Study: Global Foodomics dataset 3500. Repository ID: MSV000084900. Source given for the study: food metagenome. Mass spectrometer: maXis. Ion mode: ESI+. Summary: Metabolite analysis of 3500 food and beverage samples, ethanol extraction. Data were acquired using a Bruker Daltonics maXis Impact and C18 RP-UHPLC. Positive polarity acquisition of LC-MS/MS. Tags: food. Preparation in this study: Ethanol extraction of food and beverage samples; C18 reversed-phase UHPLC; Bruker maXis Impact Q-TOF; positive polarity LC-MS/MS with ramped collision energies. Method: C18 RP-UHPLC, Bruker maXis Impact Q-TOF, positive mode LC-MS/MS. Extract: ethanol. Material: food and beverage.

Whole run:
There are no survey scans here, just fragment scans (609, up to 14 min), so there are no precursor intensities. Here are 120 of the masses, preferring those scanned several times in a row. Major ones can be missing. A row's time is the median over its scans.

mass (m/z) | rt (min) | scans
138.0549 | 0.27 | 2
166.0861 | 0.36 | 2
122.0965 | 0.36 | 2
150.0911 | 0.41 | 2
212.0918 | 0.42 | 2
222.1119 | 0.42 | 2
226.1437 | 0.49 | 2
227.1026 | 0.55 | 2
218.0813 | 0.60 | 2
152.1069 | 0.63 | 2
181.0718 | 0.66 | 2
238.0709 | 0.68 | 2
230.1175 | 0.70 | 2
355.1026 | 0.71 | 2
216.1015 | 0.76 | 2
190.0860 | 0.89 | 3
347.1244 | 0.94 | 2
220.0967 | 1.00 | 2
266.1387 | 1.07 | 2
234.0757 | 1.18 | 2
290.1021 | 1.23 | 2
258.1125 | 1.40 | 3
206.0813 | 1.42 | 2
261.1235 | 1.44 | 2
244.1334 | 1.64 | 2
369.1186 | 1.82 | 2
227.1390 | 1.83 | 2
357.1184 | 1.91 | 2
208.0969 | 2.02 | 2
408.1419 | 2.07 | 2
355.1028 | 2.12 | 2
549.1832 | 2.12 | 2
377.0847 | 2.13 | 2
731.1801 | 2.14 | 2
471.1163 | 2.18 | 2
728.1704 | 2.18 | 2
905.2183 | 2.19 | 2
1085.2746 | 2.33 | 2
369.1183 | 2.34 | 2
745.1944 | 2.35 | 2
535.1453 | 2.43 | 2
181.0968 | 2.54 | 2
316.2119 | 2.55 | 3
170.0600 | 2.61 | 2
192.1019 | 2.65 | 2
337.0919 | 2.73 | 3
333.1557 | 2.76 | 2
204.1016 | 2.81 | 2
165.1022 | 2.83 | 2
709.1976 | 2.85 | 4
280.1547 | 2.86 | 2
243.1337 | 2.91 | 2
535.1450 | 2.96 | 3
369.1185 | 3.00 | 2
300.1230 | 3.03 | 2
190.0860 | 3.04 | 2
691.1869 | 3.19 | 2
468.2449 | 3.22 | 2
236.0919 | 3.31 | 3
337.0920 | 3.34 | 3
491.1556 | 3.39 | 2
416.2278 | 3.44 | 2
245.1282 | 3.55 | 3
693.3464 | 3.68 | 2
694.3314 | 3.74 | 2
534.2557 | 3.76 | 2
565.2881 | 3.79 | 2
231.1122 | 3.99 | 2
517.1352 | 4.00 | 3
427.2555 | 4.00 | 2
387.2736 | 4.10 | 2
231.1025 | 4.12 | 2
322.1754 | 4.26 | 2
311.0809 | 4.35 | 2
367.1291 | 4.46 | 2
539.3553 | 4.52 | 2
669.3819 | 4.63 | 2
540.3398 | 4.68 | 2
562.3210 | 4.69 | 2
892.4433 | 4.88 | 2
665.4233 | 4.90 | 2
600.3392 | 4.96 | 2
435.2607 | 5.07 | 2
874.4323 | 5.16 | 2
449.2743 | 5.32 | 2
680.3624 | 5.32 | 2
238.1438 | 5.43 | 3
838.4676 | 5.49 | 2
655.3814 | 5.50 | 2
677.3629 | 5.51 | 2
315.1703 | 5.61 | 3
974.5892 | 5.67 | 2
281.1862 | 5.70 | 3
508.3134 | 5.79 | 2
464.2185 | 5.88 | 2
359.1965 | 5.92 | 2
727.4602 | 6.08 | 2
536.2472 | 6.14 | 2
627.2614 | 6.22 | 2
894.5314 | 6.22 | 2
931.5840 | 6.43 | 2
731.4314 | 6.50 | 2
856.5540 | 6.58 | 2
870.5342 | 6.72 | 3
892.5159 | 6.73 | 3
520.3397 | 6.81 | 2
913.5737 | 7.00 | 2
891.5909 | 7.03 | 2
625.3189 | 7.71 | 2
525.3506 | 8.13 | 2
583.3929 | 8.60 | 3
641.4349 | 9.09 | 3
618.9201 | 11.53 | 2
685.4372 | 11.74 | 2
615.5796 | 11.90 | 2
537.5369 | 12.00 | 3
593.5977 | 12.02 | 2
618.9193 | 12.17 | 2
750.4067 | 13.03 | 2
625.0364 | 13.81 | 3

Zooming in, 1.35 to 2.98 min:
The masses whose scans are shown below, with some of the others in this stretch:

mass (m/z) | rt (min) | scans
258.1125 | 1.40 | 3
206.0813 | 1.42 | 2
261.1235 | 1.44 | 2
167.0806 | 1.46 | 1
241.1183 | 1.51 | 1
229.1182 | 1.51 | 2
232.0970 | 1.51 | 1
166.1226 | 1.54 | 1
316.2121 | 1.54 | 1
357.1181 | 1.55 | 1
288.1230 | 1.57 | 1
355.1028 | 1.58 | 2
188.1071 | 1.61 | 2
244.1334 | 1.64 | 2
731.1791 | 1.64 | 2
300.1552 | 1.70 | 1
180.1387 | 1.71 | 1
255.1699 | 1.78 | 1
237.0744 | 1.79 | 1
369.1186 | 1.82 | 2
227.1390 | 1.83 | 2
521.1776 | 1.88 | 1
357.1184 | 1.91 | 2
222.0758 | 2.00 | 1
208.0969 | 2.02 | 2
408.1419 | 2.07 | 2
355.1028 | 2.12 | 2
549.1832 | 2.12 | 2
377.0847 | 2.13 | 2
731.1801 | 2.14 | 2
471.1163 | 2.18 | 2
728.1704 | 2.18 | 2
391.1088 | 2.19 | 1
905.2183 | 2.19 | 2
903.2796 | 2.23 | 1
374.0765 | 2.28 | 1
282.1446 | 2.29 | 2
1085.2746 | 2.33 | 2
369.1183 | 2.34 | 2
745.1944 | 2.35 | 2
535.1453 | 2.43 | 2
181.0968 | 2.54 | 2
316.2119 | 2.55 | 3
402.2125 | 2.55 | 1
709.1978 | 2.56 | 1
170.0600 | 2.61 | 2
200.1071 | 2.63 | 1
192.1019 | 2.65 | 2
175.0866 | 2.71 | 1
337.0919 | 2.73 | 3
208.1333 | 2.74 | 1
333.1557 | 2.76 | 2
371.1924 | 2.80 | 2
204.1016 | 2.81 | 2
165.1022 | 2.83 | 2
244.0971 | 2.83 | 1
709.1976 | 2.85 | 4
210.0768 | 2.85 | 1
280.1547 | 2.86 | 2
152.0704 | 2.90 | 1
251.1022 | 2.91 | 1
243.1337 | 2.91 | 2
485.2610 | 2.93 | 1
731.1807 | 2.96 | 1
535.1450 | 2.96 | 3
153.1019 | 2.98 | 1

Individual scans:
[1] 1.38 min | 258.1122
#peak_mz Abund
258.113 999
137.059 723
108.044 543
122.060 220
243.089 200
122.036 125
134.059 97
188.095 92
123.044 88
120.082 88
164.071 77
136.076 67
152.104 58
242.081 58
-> Likely formula C15H15NO3 ([M+H]+, ion C15H16NO3+).
Assigned peaks: 258.113 C15H16NO3+ precursor; 243.089 C14H13NO3+•; 242.081 C14H12NO3+ (loss of CH4); 164.071 C9H10NO2+ (loss of C6H6O); 137.059 C8H9O2+ (loss of C7H7NO); 136.076 C8H10NO+ (loss of C7H6O2); 123.044 C7H7O2+ (loss of C8H9NO); 122.060 C7H8NO+ (loss of C8H8O2); 122.036 C7H6O2+•; 120.082 C8H10N+ (loss of C7H6O3); 108.044 C6H6NO+ (loss of C9H10O2)

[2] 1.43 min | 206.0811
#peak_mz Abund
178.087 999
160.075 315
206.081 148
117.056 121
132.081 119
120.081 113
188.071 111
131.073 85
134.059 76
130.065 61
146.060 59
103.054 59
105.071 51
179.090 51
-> Likely formula C11H11NO3 ([M+H]+, ion C11H12NO3+).
Assigned peaks: 206.081 C11H12NO3+ precursor; 188.071 C11H10NO2+ (loss of H2O); 178.087 C10H12NO2+ (loss of CO); 160.075 C10H10NO+ (loss of CH2O2); 146.060 C9H8NO+ (loss of C2H4O2); 132.081 C9H10N+ (loss of C2H2O3); 130.065 C9H8N+ (loss of C2H4O3); 120.081 C8H10N+ (loss of C3H2O3); 103.054 C8H7+ (loss of C3H5NO3)

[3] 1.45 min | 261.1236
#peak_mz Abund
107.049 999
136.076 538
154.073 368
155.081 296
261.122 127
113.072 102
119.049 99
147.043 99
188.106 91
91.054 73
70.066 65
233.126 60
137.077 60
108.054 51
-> [M+H]+ of C14H16N2O3; probably cyclo(tyrosyl-prolyl), O=C1NC(Cc2ccc(O)cc2)C(=O)N2CCCC12 or a near isomer.
Assigned peaks: 188.106 C12H14NO+ (loss of C2H3NO2); 155.081 C7H11N2O2+ (loss of C7H6O); 154.073 C7H10N2O2+•; 136.076 C8H10NO+ (loss of C6H7NO2); 119.049 C8H7O+ (loss of C6H10N2O2); 113.072 C5H9N2O+ (loss of C9H8O2); 107.049 C7H7O+ (loss of C7H10N2O2); 91.054 C7H7+ (loss of C7H10N2O3)

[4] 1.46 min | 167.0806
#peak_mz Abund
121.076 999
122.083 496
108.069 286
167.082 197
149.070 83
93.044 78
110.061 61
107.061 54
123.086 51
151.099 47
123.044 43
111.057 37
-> Likely formula C8H10N2O2 ([M+H]+, ion C8H11N2O2+).
Assigned peaks: 167.082 C8H11N2O2+ precursor; 149.070 C8H9N2O+ (loss of H2O); 123.044 C7H7O2+ (loss of CH4N2); 122.083 C7H10N2+•; 121.076 C7H9N2+ (loss of CH2O2); 108.069 C6H8N2+•; 107.061 C6H7N2+ (loss of C2H4O2)

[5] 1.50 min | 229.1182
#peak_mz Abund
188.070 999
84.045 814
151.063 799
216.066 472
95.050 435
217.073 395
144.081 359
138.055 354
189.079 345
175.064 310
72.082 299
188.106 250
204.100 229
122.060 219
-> Ion formula probably C10H17N2O4+. Possibly formed in the source.

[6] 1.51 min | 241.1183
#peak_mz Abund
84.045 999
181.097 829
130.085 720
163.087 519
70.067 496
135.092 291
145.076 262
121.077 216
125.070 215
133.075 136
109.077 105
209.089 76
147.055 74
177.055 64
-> Likely formula C11H16N2O4 ([M+H]+, ion C11H17N2O4+). Class: Carboxylic acids and derivatives.
Assigned peaks: 181.097 C9H13N2O2+ (loss of C2H4O2); 177.055 C10H9O3+; 163.087 C9H11N2O+ (loss of C2H6O3); 147.055 C8H7N2O+; 145.076 C9H9N2+; 135.092 C8H11N2+ (loss of C3H6O4); 133.075 C8H9N2+ (loss of C3H8O4); 130.085 C6H12NO2+ (loss of C5H5NO2); 125.070 C6H9N2O+ (loss of C5H8O3); 84.045 C4H6NO+ (loss of C7H11NO3)

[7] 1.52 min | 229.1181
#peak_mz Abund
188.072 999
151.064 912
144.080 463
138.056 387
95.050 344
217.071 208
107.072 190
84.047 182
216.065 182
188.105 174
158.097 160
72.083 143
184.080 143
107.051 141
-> Losses from the precursor: C3H9NO2 to 138.056. Fragments with one fitting formula: 138.056 C7H8NO2+, 95.050 C6H7O+.

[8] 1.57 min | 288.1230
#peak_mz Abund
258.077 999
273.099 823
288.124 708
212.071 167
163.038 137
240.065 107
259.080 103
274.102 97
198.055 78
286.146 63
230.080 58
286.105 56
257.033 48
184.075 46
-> Likely formula C16H17NO4 ([M+H]+, ion C16H18NO4+).
Assigned peaks: 288.124 C16H18NO4+ precursor; 273.099 C15H15NO4+•; 258.077 C14H12NO4+ (loss of C2H6); 240.065 C14H10NO3+; 230.080 C13H12NO3+ (loss of C3H6O); 212.071 C13H10NO2+ (loss of C3H8O2); 198.055 C12H8NO2+ (loss of C4H10O2); 184.075 C12H10NO+ (loss of C4H8O3)
Chance of each structure for C16H17NO4 [M+H]+: 1,2,7,8-tetramethoxy-9H-carbazole, COc1ccc2c([nH]c3c(OC)c(OC)ccc32)c1OC, p=9%; 1,5,6,7-tetramethoxy-9H-carbazole, COc1cc2[nH]c3c(OC)cccc3c2c(OC)c1OC, p=7%; 1,2,3,4-tetramethoxy-9H-carbazole, COc1c(OC)c(OC)c2c([nH]c3ccccc32)c1OC, p=7%; 1,2,3,8-tetramethoxy-9H-carbazole, COc1cc2c([nH]c3c(OC)cccc32)c(OC)c1OC, p=5%; 1,2,4,8-tetramethoxy-9H-carbazole, COc1cc(OC)c2c([nH]c3c(OC)cccc32)c1OC, p=5%; not listed, p=67%

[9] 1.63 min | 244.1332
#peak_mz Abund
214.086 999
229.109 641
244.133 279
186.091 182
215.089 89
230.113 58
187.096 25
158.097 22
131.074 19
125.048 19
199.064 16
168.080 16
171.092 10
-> The ion is C15H18NO2+.
Assigned peaks: 244.133 C15H18NO2+ precursor; 229.109 C14H15NO2+•; 214.086 C13H12NO2+ (loss of C2H6); 186.091 C12H12NO+ (loss of C3H6O)

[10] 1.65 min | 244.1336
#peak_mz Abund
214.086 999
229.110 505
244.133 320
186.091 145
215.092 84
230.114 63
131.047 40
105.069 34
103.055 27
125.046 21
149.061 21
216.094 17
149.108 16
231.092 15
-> Likely formula C15H17NO2 ([M+H]+, ion C15H18NO2+).
Assigned peaks: 244.133 C15H18NO2+ precursor; 229.110 C14H15NO2+•; 214.086 C13H12NO2+ (loss of C2H6); 186.091 C12H12NO+ (loss of C3H6O)
Chance of each structure for C15H17NO2 [M+H]+: 5,8-dimethoxy-1,2,3,4-tetrahydroacridine, COc1ccc(OC)c2nc3c(cc12)CCCC3, p=13%; not listed, p=87%

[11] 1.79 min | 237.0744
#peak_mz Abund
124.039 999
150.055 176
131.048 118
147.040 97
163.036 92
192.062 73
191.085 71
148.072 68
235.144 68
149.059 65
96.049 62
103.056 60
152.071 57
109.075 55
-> Candidate ion formulas, none certain: C6H14N4O4P+ 0.10.

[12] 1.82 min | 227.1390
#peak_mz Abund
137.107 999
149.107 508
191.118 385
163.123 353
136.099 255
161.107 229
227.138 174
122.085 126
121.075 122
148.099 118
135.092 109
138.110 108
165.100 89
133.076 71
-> Likely formula C11H18N2O3 ([M+H]+, ion C11H19N2O3+).
Assigned peaks: 227.138 C11H19N2O3+ precursor; 191.118 C11H15N2O+ (loss of 2 H2O); 163.123 C10H15N2+ (loss of CH2O2 + H2O); 161.107 C10H13N2+; 149.107 C9H13N2+ (loss of C2H6O3); 148.099 C9H12N2+•; 137.107 C8H13N2+ (loss of C3H6O3); 136.099 C8H12N2+•; 135.092 C8H11N2+ (loss of C3H8O3); 133.076 C8H9N2+; 122.085 C7H10N2+•; 121.075 C7H9N2+ (loss of C4H10O3)

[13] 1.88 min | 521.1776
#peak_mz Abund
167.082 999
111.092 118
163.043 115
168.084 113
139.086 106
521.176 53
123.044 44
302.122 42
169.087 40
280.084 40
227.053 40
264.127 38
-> Fragments with one fitting formula: 167.082 C8H11N2O2+, 139.086 C7H11N2O+, 111.092 C6H11N2+. Candidate ion formulas, none certain: C25H33N2O6S2+ 0.17.

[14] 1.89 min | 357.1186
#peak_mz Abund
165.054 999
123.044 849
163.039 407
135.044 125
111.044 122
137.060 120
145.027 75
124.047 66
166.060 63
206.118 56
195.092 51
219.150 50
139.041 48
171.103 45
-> Tentatively O=C(CCc1ccc(O)c(O)c1)OC1CC(O)(C(=O)O)CC(O)C1O or a related isomer (C16H20O9, [M+H]+). Class: Organooxygen compounds.
Assigned peaks: 165.054 C9H9O3+ (loss of C7H12O6); 163.039 C9H7O3+ (loss of C7H14O6); 137.060 C8H9O2+; 135.044 C8H7O2+; 123.044 C7H7O2+; 111.044 C6H7O2+
Chance of each structure for C16H20O9 [M+H]+: O=C(CCc1ccc(O)c(O)c1)OC1CC(O)(C(=O)O)CC(O)C1O, p=36%; O=C(CCc1ccc(O)c(O)c1)OC1C(O)CC(O)(C(=O)O)CC1O (in silico), p=3%; not listed, p=61%

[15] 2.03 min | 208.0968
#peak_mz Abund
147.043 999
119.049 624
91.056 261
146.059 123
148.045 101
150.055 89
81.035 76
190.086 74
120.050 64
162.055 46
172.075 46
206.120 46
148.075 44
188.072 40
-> Ion formula probably C11H14NO3+. This spectrum alone may not be enough to confirm it.
Assigned peaks: 190.086 C11H12NO2+ (loss of H2O); 172.075 C11H10NO+ (loss of 2 H2O); 162.055 C9H8NO2+ (loss of C2H6O); 150.055 C8H8NO2+ (loss of C3H6O); 148.075 C9H10NO+ (loss of C2H4O2); 147.043 C9H7O2+ (loss of C2H7NO); 146.059 C9H8NO+ (loss of C2H6O2); 119.049 C8H7O+ (loss of C3H7NO2)
Chance of each structure for C11H13NO3 [M+H]+: N-(2-hydroxyethyl)-3-(4-hydroxyphenyl)prop-2-enamide, O=C(C=Cc1ccc(O)cc1)NCCO, p=16%; NCCOC(=O)C=Cc1ccc(O)cc1, p=13%; not listed, p=71%

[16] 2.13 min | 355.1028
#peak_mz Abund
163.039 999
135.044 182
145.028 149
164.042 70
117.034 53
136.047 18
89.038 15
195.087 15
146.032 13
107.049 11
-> Level 2: Chlorogenic Acid | C16H18O9 | [M+H]+ | OC(=O)C1(O)CC(O)C(O)C(OC(=O)C=Cc2ccc(O)c(O)c2)C1 The isomer Cryptochlorogenic acid (O=C(C=Cc1ccc(O)c(O)c1)OC1C(O)CC(O)(C(=O)O)CC1O) fits about as well.
Assigned peaks: 163.039 C9H7O3+ (loss of C7H12O6); 145.028 C9H5O2+; 135.044 C8H7O2+; 117.034 C8H5O+; 107.049 C7H7O+; 89.038 C7H5+

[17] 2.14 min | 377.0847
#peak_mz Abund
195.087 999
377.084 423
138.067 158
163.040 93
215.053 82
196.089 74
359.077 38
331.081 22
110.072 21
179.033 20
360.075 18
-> Appears at about the same time as scan 16, and together they fit one molecule, C16H18O9, as [M+H]+ there and [M+Na]+ here. The ion is then C16H18NaO9+.

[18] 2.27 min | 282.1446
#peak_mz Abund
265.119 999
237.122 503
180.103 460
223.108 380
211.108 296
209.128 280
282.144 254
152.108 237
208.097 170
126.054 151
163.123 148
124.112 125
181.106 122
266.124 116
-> Ion formula probably C13H20N3O4+.
Assigned peaks: 282.144 C13H20N3O4+ precursor; 265.119 C13H17N2O4+ (loss of NH3); 237.122 C12H17N2O3+ (loss of CH3NO); 223.108 C11H15N2O3+ (loss of C2H5NO); 211.108 C10H15N2O3+ (loss of C3H5NO); 209.128 C11H17N2O2+ (loss of C2H3NO2); 208.097 C11H14NO3+ (loss of C2H6N2O); 180.103 C10H14NO2+ (loss of C3H6N2O2); 163.123 C10H15N2+ (loss of C3H5NO4); 152.108 C9H14NO+ (loss of C4H6N2O3); 126.054 C6H8NO2+ (loss of C7H12N2O2); 124.112 C8H14N+ (loss of C5H6N2O4)

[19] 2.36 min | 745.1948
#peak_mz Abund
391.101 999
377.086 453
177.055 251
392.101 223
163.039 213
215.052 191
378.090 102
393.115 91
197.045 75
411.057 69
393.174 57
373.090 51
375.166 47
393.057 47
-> Likely formula C33H38O18 ([M+Na]+, ion C33H38NaO18+). Class: Organooxygen compounds.
Assigned peaks: 411.057 C17H15O12+; 393.115 C17H22NaO9+; 393.057 C19H14NaO8+; 391.101 C17H20NaO9+; 215.052 C7H12NaO6+; 197.045 C9H9O5+; 177.055 C10H9O3+; 163.039 C9H7O3+

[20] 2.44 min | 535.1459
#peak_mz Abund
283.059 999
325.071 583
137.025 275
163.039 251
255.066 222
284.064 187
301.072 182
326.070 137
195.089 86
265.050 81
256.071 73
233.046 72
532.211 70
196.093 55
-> Ion formula probably C25H27O13+.
Assigned peaks: 325.071 C18H13O6+; 301.072 C16H13O6+; 283.059 C16H11O5+; 265.050 C16H9O4+; 255.066 C15H11O4+; 163.039 C9H7O3+

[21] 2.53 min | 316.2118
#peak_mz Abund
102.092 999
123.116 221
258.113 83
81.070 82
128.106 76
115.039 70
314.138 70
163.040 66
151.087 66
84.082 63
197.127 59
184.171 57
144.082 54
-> Likely formula C16H29NO5 ([M+H]+, ion C16H30NO5+). This scan alone may not settle the call.
Assigned peaks: 163.040 C9H7O3+; 128.106 C7H14NO+ (loss of C9H16O4); 123.116 C9H15+ (loss of C7H15NO5); 115.039 C5H7O3+; 102.092 C5H12NO+; 81.070 C6H9+
Chance of each structure for C16H29NO5 [M+H]+: COC(=O)CCC(=O)OCCN1C(C)(C)CC(O)CC1(C)C, p=8%; CC1(C)CC(OC(=O)CCCC(=O)O)CC(C)(C)N1CCO (in silico), p=3%; COC(=O)CCC(=O)OC1CC(C)(C)N(CCO)C(C)(C)C1 (in silico), p=3%; not listed, p=86%

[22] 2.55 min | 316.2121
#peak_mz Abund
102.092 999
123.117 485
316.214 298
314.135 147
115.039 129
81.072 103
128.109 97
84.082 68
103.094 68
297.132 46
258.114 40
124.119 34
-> Likely formula C16H29NO5 ([M+H]+, ion C16H30NO5+). This scan alone may not settle the call.
Assigned peaks: 316.214 C16H30NO5+ precursor; 123.117 C9H15+ (loss of C7H15NO5); 115.039 C5H7O3+; 102.092 C5H12NO+
Chance of each structure for C16H29NO5 [M+H]+: COC(=O)CCC(=O)OCCN1C(C)(C)CC(O)CC1(C)C, p=9%; CC1(C)CC(OC(=O)CCCC(=O)O)CC(C)(C)N1CCO (in silico), p=3%; COC(=O)CCC(=O)OC1CC(C)(C)N(CCO)C(C)(C)C1 (in silico), p=3%; not listed, p=85%

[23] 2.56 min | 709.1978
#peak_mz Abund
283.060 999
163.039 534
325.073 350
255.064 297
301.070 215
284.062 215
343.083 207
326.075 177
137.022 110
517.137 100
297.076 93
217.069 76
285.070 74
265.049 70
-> Likely formula C32H36O18 ([M+H]+, ion C32H37O18+).
Assigned peaks: 301.070 C16H13O6+; 297.076 C17H13O5+; 283.060 C16H11O5+; 265.049 C16H9O4+; 255.064 C15H11O4+; 163.039 C9H7O3+; 137.022 C7H5O3+

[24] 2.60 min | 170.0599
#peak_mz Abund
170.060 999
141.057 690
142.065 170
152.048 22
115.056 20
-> Likely formula C11H7NO ([M+H]+, ion C11H8NO+).
Assigned peaks: 170.060 C11H8NO+ precursor; 142.065 C10H8N+ (loss of CO); 141.057 C10H7N+•

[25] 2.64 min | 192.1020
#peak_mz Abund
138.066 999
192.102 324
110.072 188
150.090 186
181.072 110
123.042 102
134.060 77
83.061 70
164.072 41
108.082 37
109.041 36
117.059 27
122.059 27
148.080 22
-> The ion is C11H14NO2+. This scan alone may not settle the call. Some main peaks are unassigned, so the spectrum may be mixed.

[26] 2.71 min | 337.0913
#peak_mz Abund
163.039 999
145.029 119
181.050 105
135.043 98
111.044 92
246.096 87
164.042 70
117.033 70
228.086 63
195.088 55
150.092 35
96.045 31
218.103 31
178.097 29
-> Likely formula C16H16O8 ([M+H]+, ion C16H17O8+). Class: Cinnamic acids and derivatives.
Assigned peaks: 181.050 C9H9O4+ (loss of C7H8O4); 163.039 C9H7O3+ (loss of C7H10O5); 145.029 C9H5O2+ (loss of C7H12O6); 135.043 C8H7O2+; 117.033 C8H5O+; 111.044 C6H7O2+
Chance of each structure for C16H16O8 [M+H]+: Dactylifric acid, O=C(C=Cc1ccc(O)c(O)c1)OC1C=C(C(=O)O)CC(O)C1O, p=14%; 3-Caffeoylquinic acid lactone, O=C(C=Cc1ccc(O)c(O)c1)OC1CC2(O)CC(OC2=O)C1O, p=9%; 4-o-caffeoylshikimic acid, O=C(C=Cc1ccc(O)c(O)c1)OC1C(O)C=C(C(=O)O)CC1O, p=7%; O=C(C=Cc1ccc(O)c(O)c1)OC12CC(O)C(O)C(C1)OC2=O, p=5%; not listed, p=65%

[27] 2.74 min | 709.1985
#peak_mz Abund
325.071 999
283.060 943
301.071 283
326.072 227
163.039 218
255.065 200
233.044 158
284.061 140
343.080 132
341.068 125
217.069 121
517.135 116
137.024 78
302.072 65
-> Likely formula C32H36O18 ([M+H]+, ion C32H37O18+).
Assigned peaks: 517.135 C25H25O12+ (loss of C7H12O6); 343.080 C18H15O7+; 325.071 C18H13O6+; 301.071 C16H13O6+; 283.060 C16H11O5+; 255.065 C15H11O4+; 233.044 C12H9O5+; 163.039 C9H7O3+

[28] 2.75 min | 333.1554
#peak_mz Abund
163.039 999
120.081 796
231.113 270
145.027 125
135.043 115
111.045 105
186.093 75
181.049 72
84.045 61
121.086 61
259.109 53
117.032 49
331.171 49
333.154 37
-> Ion formula probably C16H21N4O4+. Another ion of the same compound would help confirm this.
Assigned peaks: 333.154 C16H21N4O4+ precursor; 231.113 C13H15N2O2+ (loss of C3H6N2O2); 163.039 C9H7O3+ (loss of C7H14N4O); 135.043 C6H5N3O+•; 120.081 C8H10N+; 111.045 C6H7O2+; 84.045 C4H6NO+

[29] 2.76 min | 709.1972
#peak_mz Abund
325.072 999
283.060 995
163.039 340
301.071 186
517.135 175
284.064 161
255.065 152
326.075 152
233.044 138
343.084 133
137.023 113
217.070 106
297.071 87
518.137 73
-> Likely formula C32H36O18 ([M+H]+, ion C32H37O18+).
Assigned peaks: 517.135 C25H25O12+ (loss of C7H12O6); 325.072 C18H13O6+; 301.071 C16H13O6+; 283.060 C16H11O5+; 255.065 C15H11O4+; 233.044 C12H9O5+; 217.070 C9H13O6+; 163.039 C9H7O3+; 137.023 C7H5O3+

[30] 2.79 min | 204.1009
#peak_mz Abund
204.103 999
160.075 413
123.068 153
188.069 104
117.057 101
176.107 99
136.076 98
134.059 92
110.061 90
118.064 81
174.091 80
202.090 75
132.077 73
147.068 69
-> Losses from the precursor: CH2O to 174.091. Fragments with one fitting formula: 136.076 C8H10NO+.

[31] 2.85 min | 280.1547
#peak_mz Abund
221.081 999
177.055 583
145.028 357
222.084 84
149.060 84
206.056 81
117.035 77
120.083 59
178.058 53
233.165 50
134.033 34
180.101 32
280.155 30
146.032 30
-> [M]+ of C15H22NO4; best candidate, uncertain: Feruloylcholine, COc1cc(C=CC(=O)OCC[N+](C)(C)C)ccc1O. Class: Cinnamic acids and derivatives.
Assigned peaks: 280.155 C15H22NO4+ precursor; 221.081 C12H13O4+ (loss of C3H9N); 177.055 C10H9O3+ (loss of C5H13NO); 149.060 C9H9O2+ (loss of C6H13NO2); 145.028 C9H5O2+
Chance of each structure for C15H22NO4 [M]+: Feruloylcholine, COc1cc(C=CC(=O)OCC[N+](C)(C)C)ccc1O, p=60%; COc1ccc(C=CC(=O)OCC[N+](C)(C)C)cc1O, p=5%; not listed, p=35%

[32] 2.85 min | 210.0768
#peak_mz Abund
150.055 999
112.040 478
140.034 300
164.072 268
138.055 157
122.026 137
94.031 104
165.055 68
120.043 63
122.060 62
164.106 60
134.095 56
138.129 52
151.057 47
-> Ion formula probably C10H12NO4+. Another ion of the same compound would help confirm this.
Assigned peaks: 165.055 C9H9O3+ (loss of CH3NO); 150.055 C8H8NO2+ (loss of C2H4O2); 140.034 C6H6NO3+ (loss of C4H6O); 138.055 C7H8NO2+ (loss of C3H4O2); 122.060 C7H8NO+ (loss of C3H4O3); 112.040 C5H6NO2+ (loss of C5H6O2)

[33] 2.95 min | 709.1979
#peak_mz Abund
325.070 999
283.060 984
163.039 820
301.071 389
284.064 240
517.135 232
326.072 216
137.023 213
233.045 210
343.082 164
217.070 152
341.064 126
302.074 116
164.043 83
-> Likely formula C32H36O18 ([M+H]+, ion C32H37O18+).
Assigned peaks: 517.135 C25H25O12+ (loss of C7H12O6); 343.082 C18H15O7+; 341.064 C18H13O7+; 325.070 C18H13O6+; 301.071 C16H13O6+; 283.060 C16H11O5+; 233.045 C12H9O5+; 217.070 C9H13O6+; 163.039 C9H7O3+; 137.023 C7H5O3+

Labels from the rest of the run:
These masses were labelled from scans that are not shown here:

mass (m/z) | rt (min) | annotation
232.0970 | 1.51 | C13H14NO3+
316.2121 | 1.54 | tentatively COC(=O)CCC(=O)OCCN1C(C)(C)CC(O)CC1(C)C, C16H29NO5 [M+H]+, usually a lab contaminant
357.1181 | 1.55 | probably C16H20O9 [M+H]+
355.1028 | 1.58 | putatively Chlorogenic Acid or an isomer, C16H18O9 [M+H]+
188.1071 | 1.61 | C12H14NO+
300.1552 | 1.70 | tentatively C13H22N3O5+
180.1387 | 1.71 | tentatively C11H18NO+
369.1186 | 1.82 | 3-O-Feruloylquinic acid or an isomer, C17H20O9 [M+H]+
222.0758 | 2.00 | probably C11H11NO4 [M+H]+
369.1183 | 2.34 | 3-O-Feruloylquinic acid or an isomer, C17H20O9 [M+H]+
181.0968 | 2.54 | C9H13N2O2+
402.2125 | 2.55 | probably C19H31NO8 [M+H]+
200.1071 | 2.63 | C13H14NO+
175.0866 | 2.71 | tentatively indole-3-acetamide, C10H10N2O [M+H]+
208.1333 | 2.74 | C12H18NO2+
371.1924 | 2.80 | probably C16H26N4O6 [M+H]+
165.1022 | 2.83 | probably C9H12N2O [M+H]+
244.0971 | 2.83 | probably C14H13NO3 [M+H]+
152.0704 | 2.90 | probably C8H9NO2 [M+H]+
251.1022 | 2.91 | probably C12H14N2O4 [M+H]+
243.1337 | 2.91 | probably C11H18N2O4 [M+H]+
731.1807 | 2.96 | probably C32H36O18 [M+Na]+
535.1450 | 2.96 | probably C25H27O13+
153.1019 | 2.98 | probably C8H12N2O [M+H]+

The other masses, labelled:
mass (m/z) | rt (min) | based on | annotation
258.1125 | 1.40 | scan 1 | probably C15H15NO3 [M+H]+
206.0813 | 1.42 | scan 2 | probably C11H11NO3 [M+H]+
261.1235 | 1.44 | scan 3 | likely cyclo(tyrosyl-prolyl) or an isomer, C14H16N2O3 [M+H]+
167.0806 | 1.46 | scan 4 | probably C8H10N2O2 [M+H]+
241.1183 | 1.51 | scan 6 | probably C11H16N2O4 [M+H]+
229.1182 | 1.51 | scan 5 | tentatively C10H17N2O4+
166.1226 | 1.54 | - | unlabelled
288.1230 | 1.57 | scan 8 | probably C16H17NO4 [M+H]+
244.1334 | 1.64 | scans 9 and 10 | probably C15H17NO2 [M+H]+
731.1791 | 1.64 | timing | probably [2M+Na]+ of the molecule that gives 355.1028 (putatively Chlorogenic Acid or an isomer)
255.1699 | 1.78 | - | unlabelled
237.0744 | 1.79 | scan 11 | unlabelled
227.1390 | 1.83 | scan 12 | probably C11H18N2O3 [M+H]+
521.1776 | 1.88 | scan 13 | unlabelled
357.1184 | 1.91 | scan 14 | tentatively O=C(CCc1ccc(O)c(O)c1)OC1CC(O)(C(=O)O)CC(O)C1O or an isomer, C16H20O9 [M+H]+
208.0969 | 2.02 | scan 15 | tentatively C11H14NO3+
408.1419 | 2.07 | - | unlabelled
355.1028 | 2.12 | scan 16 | putatively Chlorogenic Acid or an isomer, C16H18O9 [M+H]+
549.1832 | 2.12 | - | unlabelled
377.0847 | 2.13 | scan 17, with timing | probably [M+Na]+ of the molecule that gives 355.1028 (putatively Chlorogenic Acid or an isomer)
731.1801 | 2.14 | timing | probably [2M+Na]+ of the molecule that gives 355.1028 (putatively Chlorogenic Acid or an isomer)
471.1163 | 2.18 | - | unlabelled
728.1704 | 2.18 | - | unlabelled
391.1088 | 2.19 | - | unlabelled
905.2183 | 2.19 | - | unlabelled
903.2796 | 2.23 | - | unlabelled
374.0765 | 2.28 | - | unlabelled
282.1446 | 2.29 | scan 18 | tentatively C13H20N3O4+
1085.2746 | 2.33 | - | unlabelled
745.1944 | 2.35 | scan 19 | probably C33H38O18 [M+Na]+
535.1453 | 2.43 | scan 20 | tentatively C25H27O13+
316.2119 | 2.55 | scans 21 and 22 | probably C16H29NO5 [M+H]+
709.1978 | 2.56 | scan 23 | probably C32H36O18 [M+H]+
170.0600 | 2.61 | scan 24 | probably C11H7NO [M+H]+
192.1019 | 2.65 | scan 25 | probably C11H14NO2+ (the spectrum may be mixed)
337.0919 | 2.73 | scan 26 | probably C16H16O8 [M+H]+
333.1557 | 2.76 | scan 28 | tentatively C16H21N4O4+
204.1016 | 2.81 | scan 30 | unlabelled
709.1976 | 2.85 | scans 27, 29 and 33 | probably C32H36O18 [M+H]+
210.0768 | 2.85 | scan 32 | tentatively C10H12NO4+
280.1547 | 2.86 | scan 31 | tentatively Feruloylcholine, C15H22NO4 [M]+
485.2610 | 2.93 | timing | probably [2M+H]+ of the molecule that gives 243.1337 (C11H18N2O4)

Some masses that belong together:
- At 1.58 min, 2 masses probably come from one molecule, putatively Chlorogenic Acid or an isomer (C16H18O9): 355.1028 [M+H]+ and 731.1791 [2M+Na]+.
- At 2.12 min, 3 masses probably come from one molecule, putatively Chlorogenic Acid or an isomer (C16H18O9): 355.1028 [M+H]+, 377.0847 [M+Na]+ and 731.1801 [2M+Na]+.
- At 2.91 min, 2 masses probably come from one molecule, C11H18N2O4: 243.1337 [M+H]+ and 485.2610 [2M+H]+.